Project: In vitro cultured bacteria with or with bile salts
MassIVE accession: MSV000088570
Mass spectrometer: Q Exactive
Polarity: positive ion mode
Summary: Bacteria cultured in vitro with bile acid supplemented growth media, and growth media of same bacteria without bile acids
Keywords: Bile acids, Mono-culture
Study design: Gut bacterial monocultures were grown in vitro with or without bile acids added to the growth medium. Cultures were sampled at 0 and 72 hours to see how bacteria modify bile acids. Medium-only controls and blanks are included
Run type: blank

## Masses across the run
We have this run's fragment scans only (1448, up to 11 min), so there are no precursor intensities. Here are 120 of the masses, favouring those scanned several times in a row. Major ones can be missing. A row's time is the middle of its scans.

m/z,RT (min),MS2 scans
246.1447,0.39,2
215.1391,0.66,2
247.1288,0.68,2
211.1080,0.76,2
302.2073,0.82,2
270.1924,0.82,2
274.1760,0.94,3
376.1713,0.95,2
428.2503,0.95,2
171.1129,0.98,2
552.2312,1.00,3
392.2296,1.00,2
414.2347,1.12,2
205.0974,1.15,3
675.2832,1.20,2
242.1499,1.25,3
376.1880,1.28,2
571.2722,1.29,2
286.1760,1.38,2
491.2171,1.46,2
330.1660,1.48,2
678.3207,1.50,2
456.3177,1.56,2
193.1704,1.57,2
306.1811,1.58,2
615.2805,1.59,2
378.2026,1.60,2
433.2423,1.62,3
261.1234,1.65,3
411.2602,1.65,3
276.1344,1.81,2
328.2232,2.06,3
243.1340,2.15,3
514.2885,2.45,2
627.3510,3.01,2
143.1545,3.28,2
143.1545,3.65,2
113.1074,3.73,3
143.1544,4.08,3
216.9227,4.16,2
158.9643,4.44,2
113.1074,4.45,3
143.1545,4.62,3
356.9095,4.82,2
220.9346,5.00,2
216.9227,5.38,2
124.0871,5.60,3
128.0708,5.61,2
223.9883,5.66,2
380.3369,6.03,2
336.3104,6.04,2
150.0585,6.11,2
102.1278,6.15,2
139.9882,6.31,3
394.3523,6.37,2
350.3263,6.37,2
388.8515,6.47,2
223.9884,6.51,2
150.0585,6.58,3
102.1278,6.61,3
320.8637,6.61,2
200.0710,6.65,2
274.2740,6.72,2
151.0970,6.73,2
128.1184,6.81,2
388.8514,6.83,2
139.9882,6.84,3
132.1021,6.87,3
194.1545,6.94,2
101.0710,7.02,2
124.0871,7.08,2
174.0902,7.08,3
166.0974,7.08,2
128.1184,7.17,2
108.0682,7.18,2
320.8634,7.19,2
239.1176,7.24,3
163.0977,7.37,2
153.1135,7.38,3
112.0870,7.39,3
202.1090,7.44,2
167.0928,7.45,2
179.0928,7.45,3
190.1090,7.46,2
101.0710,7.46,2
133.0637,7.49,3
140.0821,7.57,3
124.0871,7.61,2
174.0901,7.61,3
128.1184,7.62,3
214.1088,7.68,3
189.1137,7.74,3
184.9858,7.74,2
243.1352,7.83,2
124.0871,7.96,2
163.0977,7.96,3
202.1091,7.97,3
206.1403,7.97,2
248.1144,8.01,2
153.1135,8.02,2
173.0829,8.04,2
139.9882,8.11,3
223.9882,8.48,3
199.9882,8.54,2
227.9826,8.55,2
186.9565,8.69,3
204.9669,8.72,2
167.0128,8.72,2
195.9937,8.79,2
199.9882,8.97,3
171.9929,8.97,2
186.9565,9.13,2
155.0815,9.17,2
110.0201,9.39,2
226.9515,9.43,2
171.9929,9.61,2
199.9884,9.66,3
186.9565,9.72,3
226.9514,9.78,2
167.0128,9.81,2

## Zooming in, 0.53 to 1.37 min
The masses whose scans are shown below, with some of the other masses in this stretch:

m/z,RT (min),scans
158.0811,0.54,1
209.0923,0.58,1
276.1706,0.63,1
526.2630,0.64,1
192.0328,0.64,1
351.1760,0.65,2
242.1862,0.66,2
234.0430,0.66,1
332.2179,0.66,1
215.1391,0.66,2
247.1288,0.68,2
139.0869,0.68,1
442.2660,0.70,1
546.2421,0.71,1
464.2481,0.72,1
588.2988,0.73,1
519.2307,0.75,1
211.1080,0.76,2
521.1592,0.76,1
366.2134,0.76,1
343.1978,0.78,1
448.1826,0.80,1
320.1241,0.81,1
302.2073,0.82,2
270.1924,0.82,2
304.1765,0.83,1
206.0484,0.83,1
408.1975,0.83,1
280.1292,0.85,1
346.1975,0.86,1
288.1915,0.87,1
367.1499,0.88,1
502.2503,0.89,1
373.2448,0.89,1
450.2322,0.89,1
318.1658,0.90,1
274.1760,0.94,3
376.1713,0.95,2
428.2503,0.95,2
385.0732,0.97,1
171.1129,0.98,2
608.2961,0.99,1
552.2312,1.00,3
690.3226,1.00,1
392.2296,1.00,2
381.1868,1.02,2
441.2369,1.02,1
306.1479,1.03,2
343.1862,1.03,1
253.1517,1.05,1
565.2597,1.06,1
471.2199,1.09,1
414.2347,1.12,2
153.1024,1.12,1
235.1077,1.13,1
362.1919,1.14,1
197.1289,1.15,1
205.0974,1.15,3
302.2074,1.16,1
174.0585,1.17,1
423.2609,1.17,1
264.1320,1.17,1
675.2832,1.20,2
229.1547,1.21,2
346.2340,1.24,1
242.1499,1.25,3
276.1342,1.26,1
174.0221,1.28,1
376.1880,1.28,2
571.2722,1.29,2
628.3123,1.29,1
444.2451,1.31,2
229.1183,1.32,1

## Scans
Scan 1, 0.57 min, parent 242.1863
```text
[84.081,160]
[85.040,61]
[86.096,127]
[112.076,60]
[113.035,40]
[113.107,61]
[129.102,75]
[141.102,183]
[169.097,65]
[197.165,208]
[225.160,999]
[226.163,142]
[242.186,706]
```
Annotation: Ion C12H24N3O2+, likely [M+H]+ of C12H23N3O2; structure open.
Annotated peaks: 84.081 C5H10N+; 85.040 C3H5N2O+; 86.096 C5H12N+; 112.076 C6H10NO+; 113.035 C4H5N2O2+; 113.107 C6H13N2+; 129.102 C6H13N2O+; 141.102 C7H13N2O+; 169.097 C8H13N2O2+ (loss of C4H11N); 197.165 C11H21N2O+ (loss of CH3NO); 225.160 C12H21N2O2+ (loss of NH3); 242.186 C12H24N3O2+ precursor
Candidates for C12H23N3O2 [M+H]+, with the chance of each: 3-(4-aminobutyl)-6-(2-methylpropyl)piperazine-2,5-dione, CC(C)CC1NC(=O)C(CCCCN)NC1=O, p=40%; 3-(4-aminobutyl)-6-[(2S)-butan-2-yl]piperazine-2,5-dione, CCC(C)C1NC(=O)C(CCCCN)NC1=O (in silico), p=10%; other, p=50%

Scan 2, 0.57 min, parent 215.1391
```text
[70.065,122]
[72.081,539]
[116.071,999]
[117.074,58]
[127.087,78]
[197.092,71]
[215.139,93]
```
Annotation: [M+H]+, C10H18N2O3, OC(=O)C1CCCN1C(=O)C(N)C(C)C, Valylproline [level 2] Stereochemistry is not determined.
Annotated peaks: 70.065 C4H8N+ pyrrolinium (proline/pyrrolidine immonium); 72.081 C4H10N+ valine immonium; 116.071 C5H10NO2+ from *N1CCCC1C(=O)O; 127.087 C6H11N2O+ (loss of C4H8O2); 215.139 C10H19N2O3+ precursor

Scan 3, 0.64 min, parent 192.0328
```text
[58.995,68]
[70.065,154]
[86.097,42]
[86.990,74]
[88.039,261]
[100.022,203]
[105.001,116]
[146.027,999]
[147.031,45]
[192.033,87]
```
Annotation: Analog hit: a known compound | CC(NC(CS)C(=O)O)C(=O)O | [M+H]+ | delta -2.0157 | -H2. Likely C6H9NO4S, observed as [M+H]+. Probably two fewer hydrogens (one more ring or double bond); the site is not known. The scaffold is a hypothesis.
Annotated peaks: 58.995 C2H3S+; 86.990 C3H3OS+; 88.039 C3H6NO2+; 100.022 C4H6NS+ (loss of C2H4O4); 105.001 C3H5O2S+ (loss of C3H5NO2); 146.027 C5H8NO2S+ (loss of CH2O2); 192.033 C6H10NO4S+ precursor

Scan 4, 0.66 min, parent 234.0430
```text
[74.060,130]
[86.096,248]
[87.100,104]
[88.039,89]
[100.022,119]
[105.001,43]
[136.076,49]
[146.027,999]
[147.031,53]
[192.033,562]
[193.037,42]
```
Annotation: Ion C8H12NO5S+, likely [M+H]+ of C8H11NO5S; structure open.
Annotated peaks: 74.060 C3H8NO+; 86.096 C5H12N+; 88.039 C3H6NO2+; 100.022 C4H6NS+; 105.001 C3H5O2S+; 136.076 C8H10NO+ (loss of H2O4S); 146.027 C5H8NO2S+ (loss of C3H4O3); 192.033 C6H10NO4S+ (loss of C2H2O)
Candidates for C8H11NO5S [M+H]+, with the chance of each: 3-acetyl-2-methyl-1,3-thiazolidine-2,4-dicarboxylic acid, CC(=O)N1C(C(=O)O)CSC1(C)C(=O)O, p=50%; COC(=O)C1CSC(C(=O)O)N1C(C)=O, p=4%; 2-acetamido-3-[(E)-2-carboxyethenyl]sulfanylpropanoic acid, CC(=O)NC(CSC=CC(=O)O)C(=O)O, p=3%; 3-acetylsulfanyl-2-(2-oxopropanoylamino)propanoic acid, CC(=O)SCC(NC(=O)C(C)=O)C(=O)O, p=3%; other, p=40%

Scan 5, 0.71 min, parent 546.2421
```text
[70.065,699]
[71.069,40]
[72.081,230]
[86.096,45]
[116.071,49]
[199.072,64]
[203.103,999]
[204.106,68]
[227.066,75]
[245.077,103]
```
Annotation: Ion formula C22H36N5O11+; adduct and structure open.
Annotated peaks: 70.065 C4H8N+; 72.081 C4H10N+; 86.096 C5H12N+; 116.071 C5H10NO2+; 199.072 C8H11N2O4+; 203.103 C8H15N2O4+; 227.066 C9H11N2O5+; 245.077 C9H13N2O6+

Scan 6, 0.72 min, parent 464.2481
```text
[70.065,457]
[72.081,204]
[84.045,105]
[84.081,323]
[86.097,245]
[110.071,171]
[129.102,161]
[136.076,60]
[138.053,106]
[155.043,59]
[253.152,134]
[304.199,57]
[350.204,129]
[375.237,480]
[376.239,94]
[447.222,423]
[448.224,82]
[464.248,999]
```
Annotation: Ion C20H35N5NaO6+, likely [M+Na]+ of C20H35N5O6; structure open.
Annotated peaks: 70.065 C4H8N+; 72.081 C4H10N+; 84.045 C4H6NO+; 84.081 C5H10N+; 86.097 C5H12N+; 110.071 C5H8N3+; 129.102 C6H13N2O+; 136.076 C8H10NO+; 138.053 C5H9NNaO2+; 155.043 C4H8N2NaO3+; 253.152 C11H22N2NaO3+; 304.199 C12H26N5O4+; 375.237 C18H32N4NaO3+ (loss of C2H3NO3); 447.222 C20H32N4NaO6+ (loss of NH3); 464.248 C20H35N5NaO6+ precursor

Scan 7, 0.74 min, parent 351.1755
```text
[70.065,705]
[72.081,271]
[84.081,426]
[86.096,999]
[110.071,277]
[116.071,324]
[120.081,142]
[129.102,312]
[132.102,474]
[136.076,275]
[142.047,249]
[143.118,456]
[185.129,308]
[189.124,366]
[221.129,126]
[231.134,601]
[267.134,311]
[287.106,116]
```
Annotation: Ion C14H27N2O8+, likely [M+H]+ of C14H26N2O8; structure open.
Annotated peaks: 70.065 C4H8N+; 72.081 C4H10N+; 84.081 C5H10N+; 86.096 C5H12N+; 116.071 C5H10NO2+; 120.081 C8H10N+; 129.102 C6H13N2O+; 132.102 C6H14NO2+; 136.076 C8H10NO+; 143.118 C7H15N2O+; 185.129 C9H17N2O2+; 189.124 C8H17N2O3+; 221.129 C12H17N2O2+; 231.134 C10H19N2O4+; 267.134 C13H19N2O4+

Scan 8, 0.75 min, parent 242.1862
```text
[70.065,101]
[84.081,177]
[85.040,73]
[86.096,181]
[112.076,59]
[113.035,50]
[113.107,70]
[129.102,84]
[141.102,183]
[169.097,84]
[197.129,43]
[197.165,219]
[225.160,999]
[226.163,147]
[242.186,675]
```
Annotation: Ion C12H24N3O2+, likely [M+H]+ of C12H23N3O2; structure open.
Annotated peaks: 70.065 C4H8N+; 84.081 C5H10N+; 85.040 C3H5N2O+; 86.096 C5H12N+; 112.076 C6H10NO+; 113.035 C4H5N2O2+; 113.107 C6H13N2+; 129.102 C6H13N2O+; 141.102 C7H13N2O+; 169.097 C8H13N2O2+ (loss of C4H11N); 197.129 C10H17N2O2+ (loss of C2H7N); 197.165 C11H21N2O+ (loss of CH3NO); 225.160 C12H21N2O2+ (loss of NH3); 242.186 C12H24N3O2+ precursor
Candidates for C12H23N3O2 [M+H]+, with the chance of each: 3-(4-aminobutyl)-6-(2-methylpropyl)piperazine-2,5-dione, CC(C)CC1NC(=O)C(CCCCN)NC1=O, p=40%; 3-(4-aminobutyl)-6-[(2S)-butan-2-yl]piperazine-2,5-dione, CCC(C)C1NC(=O)C(CCCCN)NC1=O (in silico), p=10%; other, p=50%

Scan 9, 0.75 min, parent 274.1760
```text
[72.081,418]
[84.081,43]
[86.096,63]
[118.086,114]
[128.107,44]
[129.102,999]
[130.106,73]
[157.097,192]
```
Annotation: Ion C12H24N3O4+, likely [M+H]+ of C12H23N3O4; structure open.
Annotated peaks: 72.081 C4H10N+; 84.081 C5H10N+; 86.096 C5H12N+; 118.086 C5H12NO2+; 128.107 C7H14NO+; 129.102 C6H13N2O+; 157.097 C7H13N2O2+
Candidates for C12H23N3O4 [M+H]+, with the chance of each: Gly-Val-Val, CC(C)C(NC(=O)C(NC(=O)CN)C(C)C)C(=O)O, p=45%; Val-Gly-Val, CC(C)C(N)C(=O)NCC(=O)NC(C(=O)O)C(C)C, p=5%; other, p=50%

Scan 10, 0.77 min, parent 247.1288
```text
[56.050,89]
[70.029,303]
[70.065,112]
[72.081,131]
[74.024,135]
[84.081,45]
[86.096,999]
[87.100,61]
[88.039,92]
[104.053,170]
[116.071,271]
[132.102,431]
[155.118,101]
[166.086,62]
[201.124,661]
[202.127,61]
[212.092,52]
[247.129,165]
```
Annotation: Ion C10H19N2O5+, likely [M+H]+ of C10H18N2O5; structure open.
Annotated peaks: 56.050 C3H6N+; 70.029 C3H4NO+; 70.065 C4H8N+; 72.081 C4H10N+; 74.024 C2H4NO2+; 84.081 C5H10N+; 86.096 C5H12N+; 88.039 C3H6NO2+; 116.071 C5H10NO2+; 132.102 C6H14NO2+; 155.118 C8H15N2O+ (loss of C2H4O4); 166.086 C9H12NO2+; 201.124 C9H17N2O3+ (loss of CH2O2); 212.092 C10H14NO4+ (loss of H2O + NH3); 247.129 C10H19N2O5+ precursor
Candidates for C10H18N2O5 [M+H]+, with the chance of each: beta-Aspartylleucine, CC(C)CC(NC(=O)CC(N)C(=O)O)C(=O)O, p=43%; Asp-Ile, CCC(C)C(NC(=O)C(N)CC(=O)O)C(=O)O, p=3%; other, p=54%

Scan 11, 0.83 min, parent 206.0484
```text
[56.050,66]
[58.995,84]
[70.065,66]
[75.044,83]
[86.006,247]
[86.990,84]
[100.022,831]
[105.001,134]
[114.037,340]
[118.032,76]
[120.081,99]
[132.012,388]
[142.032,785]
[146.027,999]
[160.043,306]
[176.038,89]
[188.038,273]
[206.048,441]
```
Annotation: Ion C7H12NO4S+, likely [M+H]+ of C7H11NO4S; structure open. Likely class: Carboxylic acids and derivatives.
Annotated peaks: 56.050 C3H6N+; 58.995 C2H3S+; 70.065 C4H8N+; 75.044 C3H7O2+; 86.006 C3H4NS+; 86.990 C3H3OS+; 100.022 C4H6NS+; 105.001 C3H5O2S+; 114.037 C5H8NS+ (loss of C2H4O4); 118.032 C4H8NOS+ (loss of C3H4O3); 132.012 C4H6NO2S+ (loss of C3H6O2); 142.032 C6H8NOS+ (loss of CH2O2 + H2O); 146.027 C5H8NO2S+ (loss of C2H4O2); 160.043 C6H10NO2S+ (loss of CH2O2); 176.038 C6H10NO3S+ (loss of CH2O); 188.038 C7H10NO3S+ (loss of H2O); 206.048 C7H12NO4S+ precursor
Candidates for C7H11NO4S [M+H]+, with the chance of each: CC(C(=O)O)C1NC(C(=O)O)CS1 (in silico), p=9%; CC(=O)C(O)C1NC(C(=O)O)CS1 (in silico), p=6%; other, p=85%

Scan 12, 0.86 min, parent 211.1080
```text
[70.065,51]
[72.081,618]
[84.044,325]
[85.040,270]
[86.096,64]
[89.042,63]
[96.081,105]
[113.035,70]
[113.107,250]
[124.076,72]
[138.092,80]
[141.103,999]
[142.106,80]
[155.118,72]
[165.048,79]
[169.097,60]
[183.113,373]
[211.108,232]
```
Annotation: Ion formula C10H15N2O3+; adduct and structure open.
Annotated peaks: 70.065 C4H8N+; 72.081 C4H10N+; 84.044 C4H6NO+; 85.040 C3H5N2O+; 86.096 C5H12N+; 96.081 C6H10N+; 113.035 C4H5N2O2+ (loss of C6H10O); 113.107 C6H13N2+ (loss of C4H2O3); 124.076 C7H10NO+ (loss of C3H5NO2); 138.092 C8H12NO+ (loss of C2H3NO2); 141.103 C7H13N2O+ (loss of C3H2O2); 155.118 C8H15N2O+ (loss of C2O2); 169.097 C8H13N2O2+ (loss of C2H2O); 183.113 C9H15N2O2+ (loss of CO); 211.108 C10H15N2O3+ precursor
Candidates for C10H14N2O3 [M+H]+, with the chance of each: 1-acetyl-3-(2-methylpropylidene)piperazine-2,5-dione, CC(=O)N1CC(=O)NC(=CC(C)C)C1=O, p=14%; other, p=86%

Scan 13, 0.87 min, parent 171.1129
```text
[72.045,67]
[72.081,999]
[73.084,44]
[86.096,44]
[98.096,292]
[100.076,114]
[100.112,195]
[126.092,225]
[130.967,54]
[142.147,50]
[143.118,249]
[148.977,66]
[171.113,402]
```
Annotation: Ion formula C8H15N2O2+; adduct and structure open.
Annotated peaks: 72.045 C3H6NO+ (loss of C5H9NO); 72.081 C4H10N+ (loss of C4H5NO2); 86.096 C5H12N+ (loss of C3H3NO2); 98.096 C6H12N+ (loss of C2H3NO2); 100.076 C5H10NO+ (loss of C3H5NO); 100.112 C6H14N+ (loss of C2HNO2); 126.092 C7H12NO+ (loss of CH3NO); 143.118 C7H15N2O+ (loss of CO); 171.113 C8H15N2O2+ precursor

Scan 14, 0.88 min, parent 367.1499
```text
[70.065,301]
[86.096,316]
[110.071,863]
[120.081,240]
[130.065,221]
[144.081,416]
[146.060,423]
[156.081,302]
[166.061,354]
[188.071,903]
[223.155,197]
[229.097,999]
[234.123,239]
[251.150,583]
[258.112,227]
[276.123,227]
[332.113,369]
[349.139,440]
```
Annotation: Ion C17H23N2O7+, likely [M+H]+ of C17H22N2O7; structure open.
Annotated peaks: 70.065 C4H8N+; 86.096 C5H12N+; 120.081 C8H10N+; 130.065 C9H8N+; 144.081 C10H10N+; 146.060 C9H8NO+; 156.081 C11H10N+; 188.071 C11H10NO2+; 229.097 C13H13N2O2+; 258.112 C15H16NO3+; 276.123 C15H18NO4+ (loss of C2H5NO3); 332.113 C17H18NO6+ (loss of H2O + NH3); 349.139 C17H21N2O6+ (loss of H2O)
Candidates for C17H22N2O7 [M+H]+, with the chance of each: 1-beta-D-Glucopyranosyl-L-tryptophan, NC(Cc1cn(C2OC(CO)C(O)C(O)C2O)c2ccccc12)C(=O)O, p=9%; Tryptophan 2-C-mannoside, NC(Cc1c(C2OC(CO)C(O)C(O)C2O)[nH]c2ccccc12)C(=O)O, p=6%; other, p=85%

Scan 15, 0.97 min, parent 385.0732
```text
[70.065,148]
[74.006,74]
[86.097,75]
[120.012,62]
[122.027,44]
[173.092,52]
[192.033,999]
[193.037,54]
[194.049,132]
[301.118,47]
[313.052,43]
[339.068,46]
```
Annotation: Ion C12H21N2O8S2+, likely [M+H]+ of C12H20N2O8S2; structure open.
Annotated peaks: 70.065 C4H8N+; 74.006 C2H4NS+; 86.097 C5H12N+; 120.012 C3H6NO2S+; 122.027 C3H8NO2S+; 173.092 C7H13N2O3+; 192.033 C6H10NO4S+; 194.049 C6H12NO4S+; 313.052 C9H17N2O6S2+ (loss of C3H4O2); 339.068 C11H19N2O6S2+ (loss of CH2O2)
Candidates for C12H20N2O8S2 [M+H]+, with the chance of each: CC(O)C(=O)NC(CSSCC(NC(=O)C(C)O)C(=O)O)C(=O)O (in silico), p=15%; other, p=85%

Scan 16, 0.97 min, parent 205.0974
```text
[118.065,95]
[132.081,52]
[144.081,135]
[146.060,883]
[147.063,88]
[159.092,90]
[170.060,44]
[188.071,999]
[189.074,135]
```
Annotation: [M+H]+ of Tryptophan (C11H12N2O2); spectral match. NC(Cc1c[nH]c2ccccc12)C(=O)O The isomer O=C(O)CNCc1c[nH]c2ccccc12 fits about as well.
Annotated peaks: 118.065 C8H8N+ (loss of C3H5NO2); 132.081 C9H10N+ (loss of C2H3NO2); 144.081 C10H10N+ (loss of CH3NO2); 146.060 C9H8NO+ (loss of C2H5NO); 159.092 C10H11N2+ (loss of CH2O2); 170.060 C11H8NO+ (loss of H2O + NH3); 188.071 C11H10NO2+ (loss of NH3)

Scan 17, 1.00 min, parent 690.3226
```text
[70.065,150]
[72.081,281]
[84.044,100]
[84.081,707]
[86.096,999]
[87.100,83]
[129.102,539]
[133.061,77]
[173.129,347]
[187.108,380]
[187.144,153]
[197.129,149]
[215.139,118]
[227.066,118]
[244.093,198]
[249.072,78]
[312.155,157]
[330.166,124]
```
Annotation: Low-mass fragments fit 173.129 C8H17N2O2+, 129.102 C6H13N2O+, 86.096 C5H12N+, 84.081 C5H10N+, 84.044 C4H6NO+, 72.081 C4H10N+, 70.065 C4H8N+. No formula scored well. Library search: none.

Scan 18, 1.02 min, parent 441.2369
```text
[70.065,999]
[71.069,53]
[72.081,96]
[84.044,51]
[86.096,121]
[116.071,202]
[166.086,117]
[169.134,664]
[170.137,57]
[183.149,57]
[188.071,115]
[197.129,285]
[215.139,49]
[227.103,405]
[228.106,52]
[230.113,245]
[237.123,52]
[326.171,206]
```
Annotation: Low-mass fragments fit 169.134 C9H17N2O+, 116.071 C5H10NO2+, 86.096 C5H12N+, 84.044 C4H6NO+, 72.081 C4H10N+, 70.065 C4H8N+. No formula scored well. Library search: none.

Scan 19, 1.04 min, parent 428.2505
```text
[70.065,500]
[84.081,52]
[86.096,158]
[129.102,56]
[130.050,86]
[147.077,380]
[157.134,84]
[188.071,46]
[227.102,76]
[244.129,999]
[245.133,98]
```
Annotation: Ion C19H34N5O6+, likely [M+H]+ of C19H33N5O6; structure open. Likely class: Polypeptides.
Annotated peaks: 70.065 C4H8N+; 84.081 C5H10N+; 86.096 C5H12N+; 129.102 C6H13N2O+; 130.050 C5H8NO3+; 147.077 C5H11N2O3+; 157.134 C8H17N2O+; 188.071 C11H10NO2+; 227.102 C10H15N2O4+; 244.129 C10H18N3O4+
Candidates for C19H33N5O6 [M+H]+, with the chance of each: CCC(C)C(NC(=O)C(C)N)C(=O)N1CCCC1C(=O)NC(CCC(N)=O)C(=O)O (in silico), p=10%; CC(C)CC(NC(=O)C(C)N)C(=O)N1CCCC1C(=O)NC(CCC(N)=O)C(=O)O (in silico), p=7%; other, p=83%

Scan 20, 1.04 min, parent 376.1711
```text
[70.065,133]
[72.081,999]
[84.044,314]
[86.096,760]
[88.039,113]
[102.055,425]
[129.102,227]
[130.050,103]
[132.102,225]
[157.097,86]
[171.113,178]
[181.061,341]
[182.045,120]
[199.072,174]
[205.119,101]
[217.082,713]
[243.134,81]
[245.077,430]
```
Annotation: Ion C15H26N3O8+, likely [M+H]+ of C15H25N3O8; structure open.
Annotated peaks: 70.065 C4H8N+; 72.081 C4H10N+; 84.044 C4H6NO+; 86.096 C5H12N+; 88.039 C3H6NO2+; 102.055 C4H8NO2+; 129.102 C6H13N2O+; 130.050 C5H8NO3+; 132.102 C6H14NO2+; 157.097 C7H13N2O2+; 171.113 C8H15N2O2+; 181.061 C8H9N2O3+; 182.045 C8H8NO4+; 199.072 C8H11N2O4+; 205.119 C8H17N2O4+; 217.082 C8H13N2O5+; 243.134 C11H19N2O4+; 245.077 C9H13N2O6+
Candidates for C15H25N3O8 [M+H]+, with the chance of each: Asp-Glu-Leu, CC(C)CC(NC(=O)C(CCC(=O)O)NC(=O)C(N)CC(=O)O)C(=O)O, p=10%; Asp-Glu-Ile, CCC(C)C(NC(=O)C(CCC(=O)O)NC(=O)C(N)CC(=O)O)C(=O)O, p=7%; Glu-Asp-Ile, CCC(C)C(NC(=O)C(CC(=O)O)NC(=O)C(N)CCC(=O)O)C(=O)O, p=4%; other, p=79%

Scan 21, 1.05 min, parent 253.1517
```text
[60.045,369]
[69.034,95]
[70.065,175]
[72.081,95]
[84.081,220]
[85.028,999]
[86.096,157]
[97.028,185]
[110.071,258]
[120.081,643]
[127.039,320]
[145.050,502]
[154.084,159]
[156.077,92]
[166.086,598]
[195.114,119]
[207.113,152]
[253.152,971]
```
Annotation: Low-mass fragments fit 86.096 C5H12N+, 85.028 C4H5O2+, 84.081 C5H10N+, 72.081 C4H10N+, 70.065 C4H8N+, 69.034 C4H5O+, 60.045 C2H6NO+. No formula scored well. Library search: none.

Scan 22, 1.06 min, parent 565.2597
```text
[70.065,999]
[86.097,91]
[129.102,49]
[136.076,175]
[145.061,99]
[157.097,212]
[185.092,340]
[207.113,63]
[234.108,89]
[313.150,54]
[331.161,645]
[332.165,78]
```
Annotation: Ion C25H37N6O9+, likely [M+H]+ of C25H36N6O9; structure open.
Annotated peaks: 70.065 C4H8N+; 86.097 C5H12N+; 129.102 C6H13N2O+; 136.076 C8H10NO+; 145.061 C5H9N2O3+; 157.097 C7H13N2O2+; 185.092 C8H13N2O3+; 207.113 C11H15N2O2+; 234.108 C8H16N3O5+; 331.161 C13H23N4O6+
Candidates for C25H36N6O9 [M+H]+, with the chance of each: CC(N)C(=O)NC(Cc1ccc(O)cc1)C(=O)N1CCCC1C(=O)NC(CO)C(=O)NCC(=O)NC(C)C(=O)O (in silico), p=17%; other, p=83%

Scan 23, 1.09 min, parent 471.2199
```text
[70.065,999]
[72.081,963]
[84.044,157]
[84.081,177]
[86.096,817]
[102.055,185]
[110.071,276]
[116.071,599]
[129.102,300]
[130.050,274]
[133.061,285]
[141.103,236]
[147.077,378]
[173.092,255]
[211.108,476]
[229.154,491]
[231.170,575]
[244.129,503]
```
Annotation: Low-mass fragments fit 173.092 C7H13N2O3+, 147.077 C5H11N2O3+, 141.103 C7H13N2O+, 130.050 C5H8NO3+, 129.102 C6H13N2O+, 116.071 C5H10NO2+, 110.071 C5H8N3+, 102.055 C4H8NO2+, 86.096 C5H12N+, 84.081 C5H10N+, 84.044 C4H6NO+, 72.081 C4H10N+, 70.065 C4H8N+. Formula candidates: C19H31N6O8+ 0.31. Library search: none.

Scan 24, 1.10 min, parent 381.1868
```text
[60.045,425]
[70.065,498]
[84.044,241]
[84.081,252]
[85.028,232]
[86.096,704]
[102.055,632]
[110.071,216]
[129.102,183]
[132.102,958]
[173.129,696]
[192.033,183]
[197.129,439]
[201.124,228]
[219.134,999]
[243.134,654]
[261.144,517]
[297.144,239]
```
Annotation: Ion C15H29N2O9+, likely [M+H]+ of C15H28N2O9; structure open.
Annotated peaks: 60.045 C2H6NO+; 70.065 C4H8N+; 84.044 C4H6NO+; 84.081 C5H10N+; 85.028 C4H5O2+; 86.096 C5H12N+; 102.055 C4H8NO2+; 129.102 C6H13N2O+; 132.102 C6H14NO2+; 173.129 C8H17N2O2+; 197.129 C10H17N2O2+; 201.124 C9H17N2O3+; 219.134 C9H19N2O4+; 243.134 C11H19N2O4+; 261.144 C11H21N2O5+; 297.144 C14H21N2O5+

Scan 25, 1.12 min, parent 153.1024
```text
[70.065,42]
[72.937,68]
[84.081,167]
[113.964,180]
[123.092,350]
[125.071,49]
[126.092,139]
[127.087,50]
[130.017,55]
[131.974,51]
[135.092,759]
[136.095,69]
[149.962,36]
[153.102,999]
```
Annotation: Ion formula C8H13N2O+; adduct and structure open.
Annotated peaks: 70.065 C4H8N+ (loss of C4H5NO); 84.081 C5H10N+ (loss of C3H3NO); 123.092 C7H11N2+ (loss of CH2O); 125.071 C6H9N2O+ (loss of C2H4); 126.092 C7H12NO+ (loss of HCN); 127.087 C6H11N2O+ (loss of C2H2); 135.092 C8H11N2+ (loss of H2O); 153.102 C8H13N2O+ precursor

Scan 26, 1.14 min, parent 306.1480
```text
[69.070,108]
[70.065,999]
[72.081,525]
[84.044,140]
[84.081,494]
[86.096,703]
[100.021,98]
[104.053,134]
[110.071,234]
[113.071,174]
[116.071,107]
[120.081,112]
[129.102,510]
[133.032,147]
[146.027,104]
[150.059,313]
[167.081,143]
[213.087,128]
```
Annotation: Ion C12H24N3O4S+, likely [M+H]+ of C12H23N3O4S; structure open.
Annotated peaks: 69.070 C5H9+; 70.065 C4H8N+; 72.081 C4H10N+; 84.044 C4H6NO+; 84.081 C5H10N+; 86.096 C5H12N+; 100.021 C4H6NS+; 104.053 C4H10NS+; 110.071 C5H8N3+; 113.071 C5H9N2O+; 116.071 C5H10NO2+; 120.081 C8H10N+; 129.102 C6H13N2O+; 133.032 C5H9O2S+; 146.027 C5H8NO2S+; 150.059 C5H12NO2S+; 167.081 C8H11N2O2+; 213.087 C9H13N2O4+

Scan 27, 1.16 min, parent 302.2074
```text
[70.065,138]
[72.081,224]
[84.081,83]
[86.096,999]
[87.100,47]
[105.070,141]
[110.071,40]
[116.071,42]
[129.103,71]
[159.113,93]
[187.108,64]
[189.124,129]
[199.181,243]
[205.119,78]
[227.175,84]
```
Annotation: Ion C14H28N3O4+, likely [M+H]+ of C14H27N3O4; structure open.
Annotated peaks: 70.065 C4H8N+; 72.081 C4H10N+; 84.081 C5H10N+; 86.096 C5H12N+; 105.070 C8H9+; 110.071 C5H8N3+; 116.071 C5H10NO2+; 129.103 C6H13N2O+; 159.113 C7H15N2O2+; 187.108 C8H15N2O3+; 189.124 C8H17N2O3+; 199.181 C11H23N2O+; 205.119 C8H17N2O4+ (loss of C6H11N); 227.175 C12H23N2O2+ (loss of C2H5NO2)

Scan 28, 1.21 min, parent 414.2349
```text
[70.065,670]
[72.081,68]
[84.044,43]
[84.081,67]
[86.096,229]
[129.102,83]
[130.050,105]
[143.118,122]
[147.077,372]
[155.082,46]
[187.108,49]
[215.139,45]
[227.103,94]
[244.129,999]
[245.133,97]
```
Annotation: Ion C18H32N5O6+, likely [M+H]+ of C18H31N5O6; structure open.
Annotated peaks: 70.065 C4H8N+; 72.081 C4H10N+; 84.044 C4H6NO+; 84.081 C5H10N+; 86.096 C5H12N+; 129.102 C6H13N2O+; 130.050 C5H8NO3+; 143.118 C7H15N2O+; 147.077 C5H11N2O3+; 155.082 C7H11N2O2+; 187.108 C8H15N2O3+; 215.139 C10H19N2O3+; 227.103 C10H15N2O4+; 244.129 C10H18N3O4+
Candidates for C18H31N5O6 [M+H]+, with the chance of each: CC(C)CC(NC(=O)CN)C(=O)N1CCCC1C(=O)NC(CCC(N)=O)C(=O)O (in silico), p=6%; CCC(C)C(NC(=O)CN)C(=O)N1CCCC1C(=O)NC(CCC(N)=O)C(=O)O (in silico), p=5%; other, p=89%

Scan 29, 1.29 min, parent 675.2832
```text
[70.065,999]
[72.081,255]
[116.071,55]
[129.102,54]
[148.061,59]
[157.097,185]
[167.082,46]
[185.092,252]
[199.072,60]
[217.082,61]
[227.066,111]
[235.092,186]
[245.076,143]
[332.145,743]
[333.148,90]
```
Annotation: Ion formula C27H43N6O14+; adduct and structure open.
Annotated peaks: 70.065 C4H8N+; 72.081 C4H10N+; 116.071 C5H10NO2+; 129.102 C6H13N2O+; 148.061 C5H10NO4+; 157.097 C7H13N2O2+; 167.082 C8H11N2O2+; 185.092 C8H13N2O3+; 199.072 C8H11N2O4+; 217.082 C8H13N2O5+; 227.066 C9H11N2O5+; 235.092 C8H15N2O6+; 245.076 C9H13N2O6+; 332.145 C13H22N3O7+

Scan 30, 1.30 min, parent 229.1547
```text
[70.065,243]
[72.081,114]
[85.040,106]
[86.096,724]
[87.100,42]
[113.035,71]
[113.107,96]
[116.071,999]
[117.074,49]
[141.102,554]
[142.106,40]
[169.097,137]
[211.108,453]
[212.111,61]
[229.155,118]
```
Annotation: Ion formula C11H21N2O3+; adduct and structure open.
Annotated peaks: 70.065 C4H8N+; 72.081 C4H10N+; 85.040 C3H5N2O+; 86.096 C5H12N+; 113.035 C4H5N2O2+; 113.107 C6H13N2+; 116.071 C5H10NO2+; 141.102 C7H13N2O+ (loss of C4H8O2); 169.097 C8H13N2O2+ (loss of C3H8O); 229.155 C11H21N2O3+ precursor

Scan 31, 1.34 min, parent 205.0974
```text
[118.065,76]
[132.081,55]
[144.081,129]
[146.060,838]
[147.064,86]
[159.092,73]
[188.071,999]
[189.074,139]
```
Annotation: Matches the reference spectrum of Tryptophan. Formula C11H12N2O2, ion [M+H]+, structure NC(Cc1c[nH]c2ccccc12)C(=O)O. Could also be O=C(O)CNCc1c[nH]c2ccccc12.
Annotated peaks: 118.065 C8H8N+ (loss of C3H5NO2); 132.081 C9H10N+ (loss of C2H3NO2); 144.081 C10H10N+ (loss of CH3NO2); 146.060 C9H8NO+ (loss of C2H5NO); 159.092 C10H11N2+ (loss of CH2O2); 188.071 C11H10NO2+ (loss of NH3)

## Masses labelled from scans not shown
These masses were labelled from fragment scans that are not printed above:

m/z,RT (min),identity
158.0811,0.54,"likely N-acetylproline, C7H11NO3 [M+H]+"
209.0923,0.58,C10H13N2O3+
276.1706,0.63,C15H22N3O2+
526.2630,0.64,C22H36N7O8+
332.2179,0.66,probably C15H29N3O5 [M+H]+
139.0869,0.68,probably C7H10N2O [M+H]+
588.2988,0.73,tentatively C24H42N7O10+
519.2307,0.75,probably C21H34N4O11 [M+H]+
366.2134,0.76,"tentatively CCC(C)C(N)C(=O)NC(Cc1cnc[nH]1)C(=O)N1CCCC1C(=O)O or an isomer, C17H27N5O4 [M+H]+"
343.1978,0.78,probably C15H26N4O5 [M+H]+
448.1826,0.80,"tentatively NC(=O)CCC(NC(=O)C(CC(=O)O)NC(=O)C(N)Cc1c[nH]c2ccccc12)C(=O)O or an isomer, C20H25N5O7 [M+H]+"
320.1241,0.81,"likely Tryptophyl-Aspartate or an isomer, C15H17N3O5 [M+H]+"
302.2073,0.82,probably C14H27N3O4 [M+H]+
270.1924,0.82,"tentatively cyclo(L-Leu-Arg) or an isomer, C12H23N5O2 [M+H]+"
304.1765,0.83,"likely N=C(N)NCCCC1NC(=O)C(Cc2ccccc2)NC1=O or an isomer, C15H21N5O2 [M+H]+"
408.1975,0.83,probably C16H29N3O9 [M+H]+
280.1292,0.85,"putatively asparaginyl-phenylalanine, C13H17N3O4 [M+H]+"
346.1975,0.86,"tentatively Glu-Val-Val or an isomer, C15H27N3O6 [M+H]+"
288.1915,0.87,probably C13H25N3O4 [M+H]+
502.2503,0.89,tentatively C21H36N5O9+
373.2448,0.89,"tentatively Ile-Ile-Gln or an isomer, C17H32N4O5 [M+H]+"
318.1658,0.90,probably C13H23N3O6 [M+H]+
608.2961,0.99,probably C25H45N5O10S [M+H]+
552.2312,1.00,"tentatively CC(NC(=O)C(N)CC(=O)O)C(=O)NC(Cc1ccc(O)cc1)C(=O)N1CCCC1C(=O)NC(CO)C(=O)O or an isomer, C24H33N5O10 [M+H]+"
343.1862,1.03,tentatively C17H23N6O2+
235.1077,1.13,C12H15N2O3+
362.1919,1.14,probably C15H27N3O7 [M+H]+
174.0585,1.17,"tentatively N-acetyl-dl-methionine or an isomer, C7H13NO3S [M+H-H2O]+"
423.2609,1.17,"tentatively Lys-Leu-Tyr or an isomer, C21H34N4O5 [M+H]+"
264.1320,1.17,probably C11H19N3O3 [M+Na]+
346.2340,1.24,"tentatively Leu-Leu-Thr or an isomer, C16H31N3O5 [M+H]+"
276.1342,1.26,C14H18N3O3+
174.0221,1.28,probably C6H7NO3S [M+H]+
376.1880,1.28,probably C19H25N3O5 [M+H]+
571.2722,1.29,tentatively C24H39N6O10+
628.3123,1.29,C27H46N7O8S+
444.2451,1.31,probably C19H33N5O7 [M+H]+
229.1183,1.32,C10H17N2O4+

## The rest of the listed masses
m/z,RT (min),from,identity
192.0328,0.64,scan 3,probably C6H9NO4S [M+H]+
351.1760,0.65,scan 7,probably C14H26N2O8 [M+H]+
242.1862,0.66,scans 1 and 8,probably C12H23N3O2 [M+H]+
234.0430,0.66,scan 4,probably C8H11NO5S [M+H]+
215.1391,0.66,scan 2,"putatively Valylproline, C10H18N2O3 [M+H]+"
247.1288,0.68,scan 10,probably C10H18N2O5 [M+H]+
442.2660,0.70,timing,probably [M+H]+ of the molecule that gives 464.2481 (C20H35N5O6)
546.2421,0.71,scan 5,C22H36N5O11+
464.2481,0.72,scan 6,probably C20H35N5O6 [M+Na]+
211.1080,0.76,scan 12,C10H15N2O3+
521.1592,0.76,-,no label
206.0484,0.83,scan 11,probably C7H11NO4S [M+H]+
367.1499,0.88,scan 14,probably C17H22N2O7 [M+H]+
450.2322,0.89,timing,probably [M+Na]+ of the molecule that gives 428.2503 (C19H33N5O6)
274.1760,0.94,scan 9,probably C12H23N3O4 [M+H]+
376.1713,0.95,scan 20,probably C15H25N3O8 [M+H]+
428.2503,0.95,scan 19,probably C19H33N5O6 [M+H]+
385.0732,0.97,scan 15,probably C12H20N2O8S2 [M+H]+
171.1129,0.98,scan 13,C8H15N2O2+
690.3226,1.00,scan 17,no label
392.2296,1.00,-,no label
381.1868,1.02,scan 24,probably C15H28N2O9 [M+H]+
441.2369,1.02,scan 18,no label
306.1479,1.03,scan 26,probably C12H23N3O4S [M+H]+
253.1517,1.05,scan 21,no label
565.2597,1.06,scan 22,probably C25H36N6O9 [M+H]+
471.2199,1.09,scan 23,no label
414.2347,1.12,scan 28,probably C18H31N5O6 [M+H]+
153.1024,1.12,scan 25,C8H13N2O+
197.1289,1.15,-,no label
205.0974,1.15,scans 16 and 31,"putatively Tryptophan or an isomer, C11H12N2O2 [M+H]+"
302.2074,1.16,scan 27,probably C14H27N3O4 [M+H]+
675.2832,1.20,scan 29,C27H43N6O14+
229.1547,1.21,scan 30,C11H21N2O3+
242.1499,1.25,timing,probably [M+H]+ of the molecule that gives 264.1320 (C11H19N3O3)

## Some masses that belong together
- At 0.72 min, 2 masses probably come from one molecule, C20H35N5O6: 464.2481 [M+Na]+ and 442.2660 [M+H]+.
- At 0.95 min, 2 masses probably come from one molecule, C19H33N5O6: 428.2503 [M+H]+ and 450.2322 [M+Na]+.
- At 1.17 min, 2 masses probably come from one molecule, C11H19N3O3: 264.1320 [M+Na]+ and 242.1499 [M+H]+.